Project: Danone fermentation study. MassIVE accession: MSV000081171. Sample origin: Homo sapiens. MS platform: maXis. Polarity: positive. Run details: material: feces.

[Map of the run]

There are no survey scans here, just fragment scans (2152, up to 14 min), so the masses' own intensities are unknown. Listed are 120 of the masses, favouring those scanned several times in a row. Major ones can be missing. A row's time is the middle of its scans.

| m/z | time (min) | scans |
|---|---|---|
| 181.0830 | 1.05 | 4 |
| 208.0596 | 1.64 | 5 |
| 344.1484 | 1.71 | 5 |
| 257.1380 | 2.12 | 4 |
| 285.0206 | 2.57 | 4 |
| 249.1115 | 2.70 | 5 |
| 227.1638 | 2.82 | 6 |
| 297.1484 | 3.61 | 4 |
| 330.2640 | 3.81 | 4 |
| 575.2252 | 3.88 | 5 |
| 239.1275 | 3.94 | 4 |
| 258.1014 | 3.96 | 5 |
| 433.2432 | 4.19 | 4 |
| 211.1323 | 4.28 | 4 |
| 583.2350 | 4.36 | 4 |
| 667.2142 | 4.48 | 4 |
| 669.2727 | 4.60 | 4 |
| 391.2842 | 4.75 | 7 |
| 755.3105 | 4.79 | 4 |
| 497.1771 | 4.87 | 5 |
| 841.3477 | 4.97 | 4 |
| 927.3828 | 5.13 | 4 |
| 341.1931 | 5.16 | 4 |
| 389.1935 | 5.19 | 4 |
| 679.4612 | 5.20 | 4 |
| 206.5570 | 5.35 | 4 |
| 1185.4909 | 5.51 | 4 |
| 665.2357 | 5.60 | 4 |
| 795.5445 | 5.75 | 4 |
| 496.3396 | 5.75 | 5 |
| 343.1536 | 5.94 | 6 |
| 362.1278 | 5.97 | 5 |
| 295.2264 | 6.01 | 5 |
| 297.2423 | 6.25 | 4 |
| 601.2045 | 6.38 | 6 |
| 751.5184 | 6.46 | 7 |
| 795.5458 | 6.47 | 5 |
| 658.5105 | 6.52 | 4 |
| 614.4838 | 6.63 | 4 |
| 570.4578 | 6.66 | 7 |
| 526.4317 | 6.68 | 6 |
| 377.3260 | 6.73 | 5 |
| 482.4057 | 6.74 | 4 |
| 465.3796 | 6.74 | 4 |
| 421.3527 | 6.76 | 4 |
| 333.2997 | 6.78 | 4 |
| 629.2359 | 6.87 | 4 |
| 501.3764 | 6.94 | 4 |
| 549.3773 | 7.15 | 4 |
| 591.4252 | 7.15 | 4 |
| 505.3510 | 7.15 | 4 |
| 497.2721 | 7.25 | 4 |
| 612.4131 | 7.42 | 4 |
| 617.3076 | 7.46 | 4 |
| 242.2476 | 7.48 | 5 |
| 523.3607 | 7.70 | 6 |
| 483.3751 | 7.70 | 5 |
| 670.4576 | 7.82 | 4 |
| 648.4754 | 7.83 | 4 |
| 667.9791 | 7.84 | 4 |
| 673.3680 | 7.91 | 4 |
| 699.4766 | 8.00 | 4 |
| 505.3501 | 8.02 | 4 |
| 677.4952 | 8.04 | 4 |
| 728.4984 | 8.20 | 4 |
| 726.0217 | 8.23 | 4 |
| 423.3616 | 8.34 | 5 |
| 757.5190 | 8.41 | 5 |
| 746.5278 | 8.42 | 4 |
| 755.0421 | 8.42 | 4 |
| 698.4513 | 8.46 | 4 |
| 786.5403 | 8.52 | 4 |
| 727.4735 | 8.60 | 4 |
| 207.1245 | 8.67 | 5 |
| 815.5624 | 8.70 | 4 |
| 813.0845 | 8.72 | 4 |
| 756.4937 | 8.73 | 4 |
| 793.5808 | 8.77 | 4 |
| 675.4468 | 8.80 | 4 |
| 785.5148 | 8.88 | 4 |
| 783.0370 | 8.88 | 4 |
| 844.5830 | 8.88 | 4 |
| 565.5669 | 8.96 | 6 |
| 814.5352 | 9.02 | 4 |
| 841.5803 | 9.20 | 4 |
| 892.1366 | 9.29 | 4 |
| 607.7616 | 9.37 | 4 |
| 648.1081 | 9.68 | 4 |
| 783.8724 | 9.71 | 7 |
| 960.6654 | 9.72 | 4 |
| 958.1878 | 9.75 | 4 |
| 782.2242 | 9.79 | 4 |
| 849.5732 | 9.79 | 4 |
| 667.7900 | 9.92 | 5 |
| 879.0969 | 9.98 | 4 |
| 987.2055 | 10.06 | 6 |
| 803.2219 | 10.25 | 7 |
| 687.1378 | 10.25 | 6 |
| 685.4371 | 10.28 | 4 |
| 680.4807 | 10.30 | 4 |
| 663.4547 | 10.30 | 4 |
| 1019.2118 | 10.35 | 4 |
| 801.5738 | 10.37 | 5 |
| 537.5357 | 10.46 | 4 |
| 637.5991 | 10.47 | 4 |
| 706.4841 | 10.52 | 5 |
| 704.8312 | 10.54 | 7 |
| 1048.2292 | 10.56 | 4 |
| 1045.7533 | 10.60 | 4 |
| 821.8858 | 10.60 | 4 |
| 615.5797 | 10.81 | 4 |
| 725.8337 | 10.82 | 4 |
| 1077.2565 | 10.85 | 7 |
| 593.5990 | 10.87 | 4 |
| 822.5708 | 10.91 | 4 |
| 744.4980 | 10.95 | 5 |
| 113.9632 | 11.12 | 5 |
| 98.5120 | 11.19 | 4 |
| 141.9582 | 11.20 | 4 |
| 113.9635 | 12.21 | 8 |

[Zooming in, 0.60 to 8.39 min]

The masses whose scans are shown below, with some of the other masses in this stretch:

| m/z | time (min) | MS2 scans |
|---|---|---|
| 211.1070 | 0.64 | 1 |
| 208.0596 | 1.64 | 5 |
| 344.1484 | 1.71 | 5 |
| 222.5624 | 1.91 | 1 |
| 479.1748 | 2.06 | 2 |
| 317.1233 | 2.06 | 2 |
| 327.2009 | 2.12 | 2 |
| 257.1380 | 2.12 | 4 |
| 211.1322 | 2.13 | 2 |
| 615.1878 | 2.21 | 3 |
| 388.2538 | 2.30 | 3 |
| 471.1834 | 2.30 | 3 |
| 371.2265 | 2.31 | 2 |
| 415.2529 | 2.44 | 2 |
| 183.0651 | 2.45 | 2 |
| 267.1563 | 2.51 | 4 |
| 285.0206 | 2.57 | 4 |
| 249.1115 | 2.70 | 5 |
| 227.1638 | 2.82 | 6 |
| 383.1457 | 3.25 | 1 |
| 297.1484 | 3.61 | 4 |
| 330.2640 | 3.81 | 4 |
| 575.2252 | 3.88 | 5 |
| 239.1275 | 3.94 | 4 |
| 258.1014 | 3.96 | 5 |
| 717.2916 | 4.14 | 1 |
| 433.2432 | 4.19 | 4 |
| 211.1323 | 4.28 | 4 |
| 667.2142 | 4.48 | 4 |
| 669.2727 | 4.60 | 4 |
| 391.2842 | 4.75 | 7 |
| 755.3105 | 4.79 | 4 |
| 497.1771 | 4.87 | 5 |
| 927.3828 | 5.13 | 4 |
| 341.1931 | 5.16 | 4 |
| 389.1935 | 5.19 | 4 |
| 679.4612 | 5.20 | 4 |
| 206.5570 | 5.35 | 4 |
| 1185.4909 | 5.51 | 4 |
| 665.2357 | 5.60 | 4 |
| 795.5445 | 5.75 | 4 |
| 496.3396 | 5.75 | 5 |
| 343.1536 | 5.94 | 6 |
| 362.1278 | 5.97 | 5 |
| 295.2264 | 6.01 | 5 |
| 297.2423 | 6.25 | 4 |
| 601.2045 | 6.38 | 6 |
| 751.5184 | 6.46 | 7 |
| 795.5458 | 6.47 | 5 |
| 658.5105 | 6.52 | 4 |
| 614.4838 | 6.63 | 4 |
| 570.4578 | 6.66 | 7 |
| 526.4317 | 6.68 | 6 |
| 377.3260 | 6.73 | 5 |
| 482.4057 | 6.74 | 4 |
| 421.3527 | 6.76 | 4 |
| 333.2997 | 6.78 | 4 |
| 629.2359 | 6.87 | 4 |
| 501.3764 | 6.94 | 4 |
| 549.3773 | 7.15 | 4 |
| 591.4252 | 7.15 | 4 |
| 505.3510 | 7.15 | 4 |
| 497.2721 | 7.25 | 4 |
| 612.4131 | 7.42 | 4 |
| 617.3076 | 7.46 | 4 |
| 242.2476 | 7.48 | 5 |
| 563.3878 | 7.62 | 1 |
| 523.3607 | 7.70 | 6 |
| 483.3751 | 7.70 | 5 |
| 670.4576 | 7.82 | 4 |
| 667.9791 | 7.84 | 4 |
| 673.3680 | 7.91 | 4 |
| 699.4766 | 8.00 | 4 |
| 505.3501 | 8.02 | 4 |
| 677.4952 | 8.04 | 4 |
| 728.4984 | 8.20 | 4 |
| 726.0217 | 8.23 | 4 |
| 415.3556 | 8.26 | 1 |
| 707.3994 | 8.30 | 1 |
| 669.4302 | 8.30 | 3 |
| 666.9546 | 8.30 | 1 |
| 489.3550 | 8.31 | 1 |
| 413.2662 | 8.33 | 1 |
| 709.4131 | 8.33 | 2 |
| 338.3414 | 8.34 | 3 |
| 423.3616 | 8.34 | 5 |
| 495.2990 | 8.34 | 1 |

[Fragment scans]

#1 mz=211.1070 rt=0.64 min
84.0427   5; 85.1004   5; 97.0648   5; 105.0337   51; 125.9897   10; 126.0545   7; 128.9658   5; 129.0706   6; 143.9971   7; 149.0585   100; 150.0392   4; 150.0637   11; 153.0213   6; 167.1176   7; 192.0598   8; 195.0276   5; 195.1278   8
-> Formula candidates: C10H15N2O3+, score 0.35. Small ions: 167.1176 C9H15N2O+, 85.1004 C6H13+.

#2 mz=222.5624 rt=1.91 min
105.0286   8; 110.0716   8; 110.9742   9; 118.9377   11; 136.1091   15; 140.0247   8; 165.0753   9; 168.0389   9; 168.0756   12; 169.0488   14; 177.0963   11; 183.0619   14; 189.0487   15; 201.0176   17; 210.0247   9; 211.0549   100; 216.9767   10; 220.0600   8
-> Not annotated.

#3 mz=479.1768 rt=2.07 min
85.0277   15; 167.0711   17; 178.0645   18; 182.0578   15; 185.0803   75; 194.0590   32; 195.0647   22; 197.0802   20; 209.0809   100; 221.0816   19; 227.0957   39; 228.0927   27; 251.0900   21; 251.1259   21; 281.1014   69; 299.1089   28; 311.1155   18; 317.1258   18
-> Likely Kelampayoside A, COc1cc(OC2OC(COC3OCC(O)(CO)C3O)C(O)C(O)C2O)cc(OC)c1OC or a close isomer (C20H30O13, [M+H]+). (p = 0.85). Class: Organooxygen compounds.
Structure candidates for C20H30O13 [M+H]+, most likely first:
  Kelampayoside A, COc1cc(OC2OC(COC3OCC(O)(CO)C3O)C(O)C(O)C2O)cc(OC)c1OC, p=0.23
  COc1cc(OC2OC(COC3OCC(O)C(O)C3O)C(O)C(O)C2O)cc(OC)c1OC, p=0.03
  none of these, p=0.74
Annotated peaks:
  m/z 85.0277 C4H5O2+
  m/z 185.0803 C9H13O4+
  m/z 195.0647 C10H11O4+
  m/z 197.0802 C10H13O4+
  m/z 209.0809 C11H13O4+
  m/z 228.0927 C18H12+•
  m/z 251.0900 C13H15O5+
  m/z 251.1259 C14H19O4+
  m/z 281.1014 C14H17O6+

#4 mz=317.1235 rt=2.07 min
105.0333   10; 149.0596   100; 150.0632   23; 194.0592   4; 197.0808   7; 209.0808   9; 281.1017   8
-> Best ion formula, uncertain: C14H21O8+. May be an in-source fragment. (p = 0.84).
Annotated peaks:
  m/z 105.0333 C7H5O+
  m/z 149.0596 C9H9O2+
  m/z 197.0808 C10H13O4+
  m/z 209.0808 C11H13O4+
  m/z 281.1017 C14H17O6+

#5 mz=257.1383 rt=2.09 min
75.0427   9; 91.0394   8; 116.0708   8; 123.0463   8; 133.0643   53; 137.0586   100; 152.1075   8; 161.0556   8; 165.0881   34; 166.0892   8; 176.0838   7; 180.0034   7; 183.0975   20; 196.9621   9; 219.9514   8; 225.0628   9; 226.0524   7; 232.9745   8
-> Ion C13H21O5+, likely [M+H]+ of C13H20O5; structure open. (p = 0.74).
Annotated peaks:
  m/z 91.0394 C3H7O3+
  m/z 133.0643 C9H9O+
  m/z 137.0586 C8H9O2+

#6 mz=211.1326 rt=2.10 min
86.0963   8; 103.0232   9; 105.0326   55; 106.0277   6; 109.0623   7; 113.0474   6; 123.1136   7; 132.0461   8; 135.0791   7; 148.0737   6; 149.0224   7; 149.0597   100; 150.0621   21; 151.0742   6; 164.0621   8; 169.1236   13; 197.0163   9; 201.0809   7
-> Best ion formula, uncertain: C12H19O3+. (p = 0.83).
Structure candidates for C12H18O3 [M+H]+, most likely first:
  1-(3,4-dimethoxy-2-methylphenyl)propan-2-ol, COc1ccc(CC(C)O)c(C)c1OC, p=0.10
  C=C1C(O)CC2C(OC(C)=O)C1C2(C)C, p=0.03
  none of these, p=0.87
Annotated peaks:
  m/z 105.0326 C7H5O+
  m/z 135.0791 C9H11O+
  m/z 149.0597 C9H9O2+
  m/z 151.0742 C9H11O2+

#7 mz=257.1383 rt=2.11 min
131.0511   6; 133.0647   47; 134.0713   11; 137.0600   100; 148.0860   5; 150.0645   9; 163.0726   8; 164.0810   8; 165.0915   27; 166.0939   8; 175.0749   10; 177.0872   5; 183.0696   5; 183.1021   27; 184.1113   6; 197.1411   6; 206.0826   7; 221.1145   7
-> Ion C13H21O5+, likely [M+H]+ of C13H20O5; structure open. (p = 0.75).
Annotated peaks:
  m/z 133.0647 C9H9O+
  m/z 134.0713 C9H10O+•
  m/z 137.0600 C8H9O2+
  m/z 175.0749 C11H11O2+

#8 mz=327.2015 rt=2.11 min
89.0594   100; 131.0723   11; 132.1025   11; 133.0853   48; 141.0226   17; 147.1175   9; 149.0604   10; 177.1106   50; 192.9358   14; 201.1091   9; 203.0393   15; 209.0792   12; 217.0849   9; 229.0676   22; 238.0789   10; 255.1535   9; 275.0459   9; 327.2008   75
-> [M+H]+ of C14H30O8; best candidate, uncertain: heptaethylene glycol, OCCOCCOCCOCCOCCOCCOCCO. (p = 0.58). Class: Organooxygen compounds.
Structure candidates for C14H30O8 [M+H]+, most likely first:
  heptaethylene glycol, OCCOCCOCCOCCOCCOCCOCCO, p=0.58
  none of these, p=0.42
Annotated peaks:
  m/z 89.0594 C4H9O2+
  m/z 133.0853 C6H13O3+
  m/z 177.1106 C8H17O4+
  m/z 327.2008 C14H31O8+ precursor

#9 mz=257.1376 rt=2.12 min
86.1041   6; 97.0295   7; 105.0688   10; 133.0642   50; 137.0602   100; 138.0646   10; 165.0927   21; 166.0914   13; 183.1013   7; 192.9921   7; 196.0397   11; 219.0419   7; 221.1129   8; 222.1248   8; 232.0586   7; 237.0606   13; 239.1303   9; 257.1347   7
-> Best ion formula, uncertain: C13H21O5+.

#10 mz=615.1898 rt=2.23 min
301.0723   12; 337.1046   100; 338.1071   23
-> No annotation.

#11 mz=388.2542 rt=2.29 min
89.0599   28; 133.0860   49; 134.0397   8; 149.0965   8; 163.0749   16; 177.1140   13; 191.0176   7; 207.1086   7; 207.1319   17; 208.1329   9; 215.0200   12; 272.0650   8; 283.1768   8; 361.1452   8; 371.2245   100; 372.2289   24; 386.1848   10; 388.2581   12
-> [M+NH4]+ of C16H34O9, probably Octaethylene glycol, OCCOCCOCCOCCOCCOCCOCCOCCO. (p = 0.83).
Structure candidates for C16H34O9 [M+NH4]+, most likely first:
  Octaethylene glycol, OCCOCCOCCOCCOCCOCCOCCOCCO, p=0.83
  none of these, p=0.17
Annotated peaks:
  m/z 89.0599 C4H9O2+ (piece *CCOCCO)
  m/z 133.0860 C6H13O3+ (piece *CCOCCOCCO)
  m/z 163.0749 C10H11O2+
  m/z 177.1140 C11H15NO+•
  m/z 208.1329 C12H18NO2+
  m/z 371.2245 C16H35O9+

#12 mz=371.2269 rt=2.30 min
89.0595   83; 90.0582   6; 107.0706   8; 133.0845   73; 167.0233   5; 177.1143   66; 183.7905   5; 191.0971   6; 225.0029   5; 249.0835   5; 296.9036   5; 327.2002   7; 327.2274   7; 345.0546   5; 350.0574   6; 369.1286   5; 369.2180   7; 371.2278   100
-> Comes out with scan 11, and the two masses fit one molecule, C16H34O9, as [M+NH4]+ there and [M+H]+ here. That would make the ion C16H35O9+.
Annotated peaks:
  m/z 89.0595 C4H9O2+
  m/z 107.0706 C4H11O3+
  m/z 133.0845 C6H13O3+
  m/z 327.2002 C14H31O8+
  m/z 371.2278 C16H35O9+ precursor

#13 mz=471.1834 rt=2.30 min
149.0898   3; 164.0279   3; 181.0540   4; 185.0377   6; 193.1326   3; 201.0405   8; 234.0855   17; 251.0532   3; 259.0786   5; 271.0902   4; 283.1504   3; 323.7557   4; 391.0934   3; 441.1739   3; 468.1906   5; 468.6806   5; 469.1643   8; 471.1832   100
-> Best ion formula, uncertain: C20H32NaO11+. The call may need more than this one scan.

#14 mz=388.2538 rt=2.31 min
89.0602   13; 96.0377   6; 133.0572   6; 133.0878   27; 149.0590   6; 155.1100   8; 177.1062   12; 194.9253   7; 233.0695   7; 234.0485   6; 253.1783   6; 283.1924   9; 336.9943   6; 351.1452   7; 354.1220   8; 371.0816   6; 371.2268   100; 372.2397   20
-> Best ion formula, uncertain: C16H38NO9+. This scan alone may not settle the call. (p = 0.73).
Annotated peaks:
  m/z 89.0602 C4H9O2+
  m/z 149.0590 C9H9O2+
  m/z 253.1783 C15H25O3+
  m/z 371.2268 C16H35O9+

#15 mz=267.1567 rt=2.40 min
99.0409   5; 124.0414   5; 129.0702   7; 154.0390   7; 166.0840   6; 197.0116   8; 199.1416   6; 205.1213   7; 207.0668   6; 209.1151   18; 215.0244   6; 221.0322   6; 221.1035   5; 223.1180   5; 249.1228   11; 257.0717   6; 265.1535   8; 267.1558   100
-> Best ion formula, uncertain: C13H24NaO4+. This scan alone may not settle the call.

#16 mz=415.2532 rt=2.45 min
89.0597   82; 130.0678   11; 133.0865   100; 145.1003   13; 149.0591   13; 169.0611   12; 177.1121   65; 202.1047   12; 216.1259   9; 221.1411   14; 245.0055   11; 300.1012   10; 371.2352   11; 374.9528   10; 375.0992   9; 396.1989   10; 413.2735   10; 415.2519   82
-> Composition C18H39O10+; not identified further.

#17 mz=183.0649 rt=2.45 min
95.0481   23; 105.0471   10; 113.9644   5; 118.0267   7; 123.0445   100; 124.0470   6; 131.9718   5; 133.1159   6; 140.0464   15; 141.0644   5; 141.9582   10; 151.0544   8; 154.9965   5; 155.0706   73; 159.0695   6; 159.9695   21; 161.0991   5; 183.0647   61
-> [M+H]+ of C9H10O4; best candidate, uncertain: Syringaldehyde, COc1cc(C=O)cc(OC)c1O. (p = 0.66). Class: Phenols. This scan alone may not settle the call.
Structure candidates for C9H10O4 [M+H]+, most likely first:
  Syringaldehyde, COc1cc(C=O)cc(OC)c1O, p=0.66
  none of these, p=0.34
Annotated peaks:
  m/z 95.0481 C6H7O+
  m/z 123.0445 C7H7O2+
  m/z 140.0464 C7H8O3+•
  m/z 155.0706 C8H11O3+
  m/z 183.0647 C9H11O4+ precursor

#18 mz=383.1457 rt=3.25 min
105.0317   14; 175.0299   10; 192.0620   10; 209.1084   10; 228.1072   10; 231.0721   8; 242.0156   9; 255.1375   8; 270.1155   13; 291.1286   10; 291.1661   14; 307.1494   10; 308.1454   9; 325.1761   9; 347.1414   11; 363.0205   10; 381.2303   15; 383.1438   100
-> Composition C20H24NaO6+; not identified further. This ion alone may not settle the call.

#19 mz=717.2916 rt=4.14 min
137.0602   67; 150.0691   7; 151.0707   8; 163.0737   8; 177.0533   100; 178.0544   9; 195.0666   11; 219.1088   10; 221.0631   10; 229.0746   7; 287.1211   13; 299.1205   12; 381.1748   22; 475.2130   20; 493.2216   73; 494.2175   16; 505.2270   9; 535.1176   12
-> Unassigned.

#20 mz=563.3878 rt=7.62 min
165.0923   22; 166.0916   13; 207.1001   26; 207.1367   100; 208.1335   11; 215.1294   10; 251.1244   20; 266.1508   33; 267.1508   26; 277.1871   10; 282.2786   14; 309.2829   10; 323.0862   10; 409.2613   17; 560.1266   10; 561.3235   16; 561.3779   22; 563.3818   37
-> No confident match or formula.

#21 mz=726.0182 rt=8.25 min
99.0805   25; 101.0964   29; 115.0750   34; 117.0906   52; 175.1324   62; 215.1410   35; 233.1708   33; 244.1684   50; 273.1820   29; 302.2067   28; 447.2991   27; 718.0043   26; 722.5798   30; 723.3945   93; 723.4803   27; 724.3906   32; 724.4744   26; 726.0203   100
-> Small ions: 115.0750 C6H11O2+, 101.0964 C6H13O+, 99.0805 C6H11O+.

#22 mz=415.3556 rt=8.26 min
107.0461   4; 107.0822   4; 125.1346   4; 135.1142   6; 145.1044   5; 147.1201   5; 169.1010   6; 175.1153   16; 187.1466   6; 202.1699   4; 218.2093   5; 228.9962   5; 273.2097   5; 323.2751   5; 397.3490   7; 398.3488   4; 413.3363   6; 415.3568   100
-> Best ion formula, uncertain: C28H47O2+. This scan alone may not settle the call.

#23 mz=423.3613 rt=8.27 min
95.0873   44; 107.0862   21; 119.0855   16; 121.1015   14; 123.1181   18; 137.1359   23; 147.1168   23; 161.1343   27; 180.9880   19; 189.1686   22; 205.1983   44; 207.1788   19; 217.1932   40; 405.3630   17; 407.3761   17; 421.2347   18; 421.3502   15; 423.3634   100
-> Small ions: 147.1168 C11H15+, 121.1015 C9H13+, 119.0855 C9H11+.

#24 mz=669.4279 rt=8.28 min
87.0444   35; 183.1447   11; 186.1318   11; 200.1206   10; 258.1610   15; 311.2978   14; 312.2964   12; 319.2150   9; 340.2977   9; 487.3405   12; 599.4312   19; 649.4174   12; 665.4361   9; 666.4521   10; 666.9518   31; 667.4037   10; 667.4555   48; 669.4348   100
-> Precursor loses HF to 649.4174. Small ions: 87.0444 C4H7O2+.

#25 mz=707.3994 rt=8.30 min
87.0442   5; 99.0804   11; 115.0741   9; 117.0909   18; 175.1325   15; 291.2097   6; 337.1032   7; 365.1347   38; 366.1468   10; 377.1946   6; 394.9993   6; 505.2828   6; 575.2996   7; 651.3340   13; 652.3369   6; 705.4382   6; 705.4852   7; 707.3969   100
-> Precursor loses C4H8 to 651.3340. Small ions: 117.0909 C6H13O2+, 99.0804 C6H11O+, 87.0442 C4H7O2+.

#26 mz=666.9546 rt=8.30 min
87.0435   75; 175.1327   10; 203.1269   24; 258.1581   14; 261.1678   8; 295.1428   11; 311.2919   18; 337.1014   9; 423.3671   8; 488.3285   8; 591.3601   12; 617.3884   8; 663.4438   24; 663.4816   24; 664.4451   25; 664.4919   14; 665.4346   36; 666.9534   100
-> Small ions: 87.0435 C4H7O2+.

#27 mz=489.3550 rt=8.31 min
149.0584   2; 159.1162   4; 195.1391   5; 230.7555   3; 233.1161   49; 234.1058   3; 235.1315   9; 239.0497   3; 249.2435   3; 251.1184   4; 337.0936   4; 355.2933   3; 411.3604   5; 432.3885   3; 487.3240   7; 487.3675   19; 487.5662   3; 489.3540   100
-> Best ion formula, uncertain: C30H49O5+. This scan alone may not settle the call. (p = 0.78).
Annotated peaks:
  m/z 149.0584 C9H9O2+
  m/z 159.1162 C12H15+
  m/z 233.1161 C14H17O3+
  m/z 235.1315 C14H19O3+
  m/z 411.3604 C29H47O+
  m/z 489.3540 C30H49O5+ precursor

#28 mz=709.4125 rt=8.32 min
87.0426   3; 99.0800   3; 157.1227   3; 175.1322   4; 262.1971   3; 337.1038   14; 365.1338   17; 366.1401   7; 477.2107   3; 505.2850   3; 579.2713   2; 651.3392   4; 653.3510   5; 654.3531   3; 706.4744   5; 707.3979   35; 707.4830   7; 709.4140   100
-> No annotation.

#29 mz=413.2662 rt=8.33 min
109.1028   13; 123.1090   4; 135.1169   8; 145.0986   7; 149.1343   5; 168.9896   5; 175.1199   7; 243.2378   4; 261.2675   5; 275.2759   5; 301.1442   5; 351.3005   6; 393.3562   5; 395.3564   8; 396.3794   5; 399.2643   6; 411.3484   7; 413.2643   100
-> Best ion formula, uncertain: C24H38NaO4+.

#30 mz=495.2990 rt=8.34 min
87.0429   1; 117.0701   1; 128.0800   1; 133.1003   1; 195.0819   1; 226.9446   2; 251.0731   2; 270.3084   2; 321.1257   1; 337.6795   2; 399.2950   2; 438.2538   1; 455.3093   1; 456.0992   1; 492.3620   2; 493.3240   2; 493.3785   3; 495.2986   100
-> Composition C29H45NaO3P+; not identified further. This ion alone may not settle the call.

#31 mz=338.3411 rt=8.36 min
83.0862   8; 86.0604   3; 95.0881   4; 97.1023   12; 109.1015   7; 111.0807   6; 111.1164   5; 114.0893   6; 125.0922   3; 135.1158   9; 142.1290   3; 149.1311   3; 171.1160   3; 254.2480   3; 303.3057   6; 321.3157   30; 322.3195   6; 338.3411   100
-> Likely the lipid FA 22:1 amide (C22H43NO, [M+H]+). (p = 0.75).
Annotated peaks:
  m/z 83.0862 C6H11+
  m/z 86.0604 C4H8NO+
  m/z 109.1015 C8H13+
  m/z 111.0807 C7H11O+
  m/z 111.1164 C8H15+
  m/z 135.1158 C10H15+
  m/z 149.1311 C11H17+
  m/z 254.2480 C16H32NO+
  m/z 321.3157 C22H41O+
  m/z 338.3411 C22H44NO+ precursor

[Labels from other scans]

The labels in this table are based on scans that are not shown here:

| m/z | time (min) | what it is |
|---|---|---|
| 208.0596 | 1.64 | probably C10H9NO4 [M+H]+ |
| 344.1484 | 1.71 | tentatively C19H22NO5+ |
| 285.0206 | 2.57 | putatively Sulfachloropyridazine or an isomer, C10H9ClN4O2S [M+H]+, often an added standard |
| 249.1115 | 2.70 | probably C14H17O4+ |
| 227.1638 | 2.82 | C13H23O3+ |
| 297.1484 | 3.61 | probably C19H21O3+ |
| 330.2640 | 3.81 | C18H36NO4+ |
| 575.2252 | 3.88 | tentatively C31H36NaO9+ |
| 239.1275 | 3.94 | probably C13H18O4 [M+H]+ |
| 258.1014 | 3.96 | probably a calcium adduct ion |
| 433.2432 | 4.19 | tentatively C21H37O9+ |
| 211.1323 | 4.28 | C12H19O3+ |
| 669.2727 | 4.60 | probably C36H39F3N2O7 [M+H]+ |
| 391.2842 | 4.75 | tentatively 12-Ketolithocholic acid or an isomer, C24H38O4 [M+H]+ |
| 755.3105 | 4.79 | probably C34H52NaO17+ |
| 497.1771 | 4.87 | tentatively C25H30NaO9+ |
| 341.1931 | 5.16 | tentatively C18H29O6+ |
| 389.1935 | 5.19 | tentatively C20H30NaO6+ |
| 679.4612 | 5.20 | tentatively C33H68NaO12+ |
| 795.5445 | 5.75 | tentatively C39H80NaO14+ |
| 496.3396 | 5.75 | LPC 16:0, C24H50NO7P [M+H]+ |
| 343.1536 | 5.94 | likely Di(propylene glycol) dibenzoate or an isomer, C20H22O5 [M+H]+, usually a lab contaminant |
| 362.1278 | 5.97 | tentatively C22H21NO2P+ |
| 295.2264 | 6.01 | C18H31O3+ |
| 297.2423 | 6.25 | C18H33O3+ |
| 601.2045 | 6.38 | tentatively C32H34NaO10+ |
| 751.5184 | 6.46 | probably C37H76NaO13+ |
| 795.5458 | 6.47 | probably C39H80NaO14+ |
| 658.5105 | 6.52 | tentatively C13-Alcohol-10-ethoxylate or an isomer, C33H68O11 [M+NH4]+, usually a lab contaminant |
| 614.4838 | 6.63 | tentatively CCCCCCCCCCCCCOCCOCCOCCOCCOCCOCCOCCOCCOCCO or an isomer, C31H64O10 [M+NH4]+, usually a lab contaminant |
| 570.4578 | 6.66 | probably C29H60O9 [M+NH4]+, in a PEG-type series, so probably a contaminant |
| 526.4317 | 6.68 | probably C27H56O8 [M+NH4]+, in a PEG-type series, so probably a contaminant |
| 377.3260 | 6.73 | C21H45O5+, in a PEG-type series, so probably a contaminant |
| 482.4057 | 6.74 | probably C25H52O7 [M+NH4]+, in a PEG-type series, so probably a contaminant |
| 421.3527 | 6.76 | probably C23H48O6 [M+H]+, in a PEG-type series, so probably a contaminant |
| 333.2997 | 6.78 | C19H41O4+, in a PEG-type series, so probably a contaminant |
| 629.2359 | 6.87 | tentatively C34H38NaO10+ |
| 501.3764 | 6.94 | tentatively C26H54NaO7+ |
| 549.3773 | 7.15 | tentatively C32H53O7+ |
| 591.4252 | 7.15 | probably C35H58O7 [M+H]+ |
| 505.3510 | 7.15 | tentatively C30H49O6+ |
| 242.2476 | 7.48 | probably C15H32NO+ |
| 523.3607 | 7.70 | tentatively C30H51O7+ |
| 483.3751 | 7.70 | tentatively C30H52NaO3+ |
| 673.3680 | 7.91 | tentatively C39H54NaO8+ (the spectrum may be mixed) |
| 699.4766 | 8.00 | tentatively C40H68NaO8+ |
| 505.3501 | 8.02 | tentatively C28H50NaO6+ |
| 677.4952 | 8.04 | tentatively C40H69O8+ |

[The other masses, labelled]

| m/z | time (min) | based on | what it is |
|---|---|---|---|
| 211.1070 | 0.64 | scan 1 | unassigned |
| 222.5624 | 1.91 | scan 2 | unassigned |
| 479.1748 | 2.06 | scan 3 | likely Kelampayoside A or an isomer, C20H30O13 [M+H]+ |
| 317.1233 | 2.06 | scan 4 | tentatively C14H21O8+ |
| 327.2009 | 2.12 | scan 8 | tentatively heptaethylene glycol, C14H30O8 [M+H]+, usually a lab contaminant |
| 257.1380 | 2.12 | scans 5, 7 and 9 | probably C13H20O5 [M+H]+ |
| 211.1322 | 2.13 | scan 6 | tentatively C12H19O3+ |
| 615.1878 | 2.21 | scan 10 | unassigned |
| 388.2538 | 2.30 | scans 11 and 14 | likely Octaethylene glycol, C16H34O9 [M+NH4]+, usually a lab contaminant |
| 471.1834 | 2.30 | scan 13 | tentatively C20H32NaO11+ |
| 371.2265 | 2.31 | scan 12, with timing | probably [M+H]+ of the molecule that gives 388.2538 (likely Octaethylene glycol), usually a lab contaminant |
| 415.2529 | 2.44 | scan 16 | probably C18H39O10+, in a PEG-type series, so probably a contaminant |
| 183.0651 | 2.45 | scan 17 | tentatively Syringaldehyde, C9H10O4 [M+H]+ |
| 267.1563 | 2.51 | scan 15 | tentatively C13H24NaO4+ |
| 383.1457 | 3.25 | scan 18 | probably C20H24NaO6+ |
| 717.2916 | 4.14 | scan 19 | unassigned |
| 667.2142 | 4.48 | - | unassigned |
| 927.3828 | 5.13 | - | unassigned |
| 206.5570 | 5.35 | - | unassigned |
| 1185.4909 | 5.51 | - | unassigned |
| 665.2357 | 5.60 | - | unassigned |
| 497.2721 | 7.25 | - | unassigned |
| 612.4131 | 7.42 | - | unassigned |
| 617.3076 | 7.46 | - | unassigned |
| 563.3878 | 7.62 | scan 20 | unassigned |
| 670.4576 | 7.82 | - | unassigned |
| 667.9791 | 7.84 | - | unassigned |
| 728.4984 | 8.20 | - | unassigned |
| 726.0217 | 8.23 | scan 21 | unassigned |
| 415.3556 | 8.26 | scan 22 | tentatively C28H47O2+ |
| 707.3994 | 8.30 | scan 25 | unassigned |
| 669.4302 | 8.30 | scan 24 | unassigned |
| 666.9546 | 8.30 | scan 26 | unassigned |
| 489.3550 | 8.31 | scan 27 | tentatively C30H49O5+ |
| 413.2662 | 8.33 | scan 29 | tentatively C24H38NaO4+ |
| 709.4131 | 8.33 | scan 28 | unassigned |
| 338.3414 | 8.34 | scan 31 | likely FA 22:1 amide, C22H43NO [M+H]+, usually a lab contaminant |
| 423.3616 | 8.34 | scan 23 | unassigned |
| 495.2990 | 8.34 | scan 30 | probably C29H45NaO3P+ |

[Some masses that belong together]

- At 2.30 min, 2 masses probably come from one molecule, likely Octaethylene glycol (C16H34O9), usually a lab contaminant: 388.2538 [M+NH4]+ and 371.2265 [M+H]+.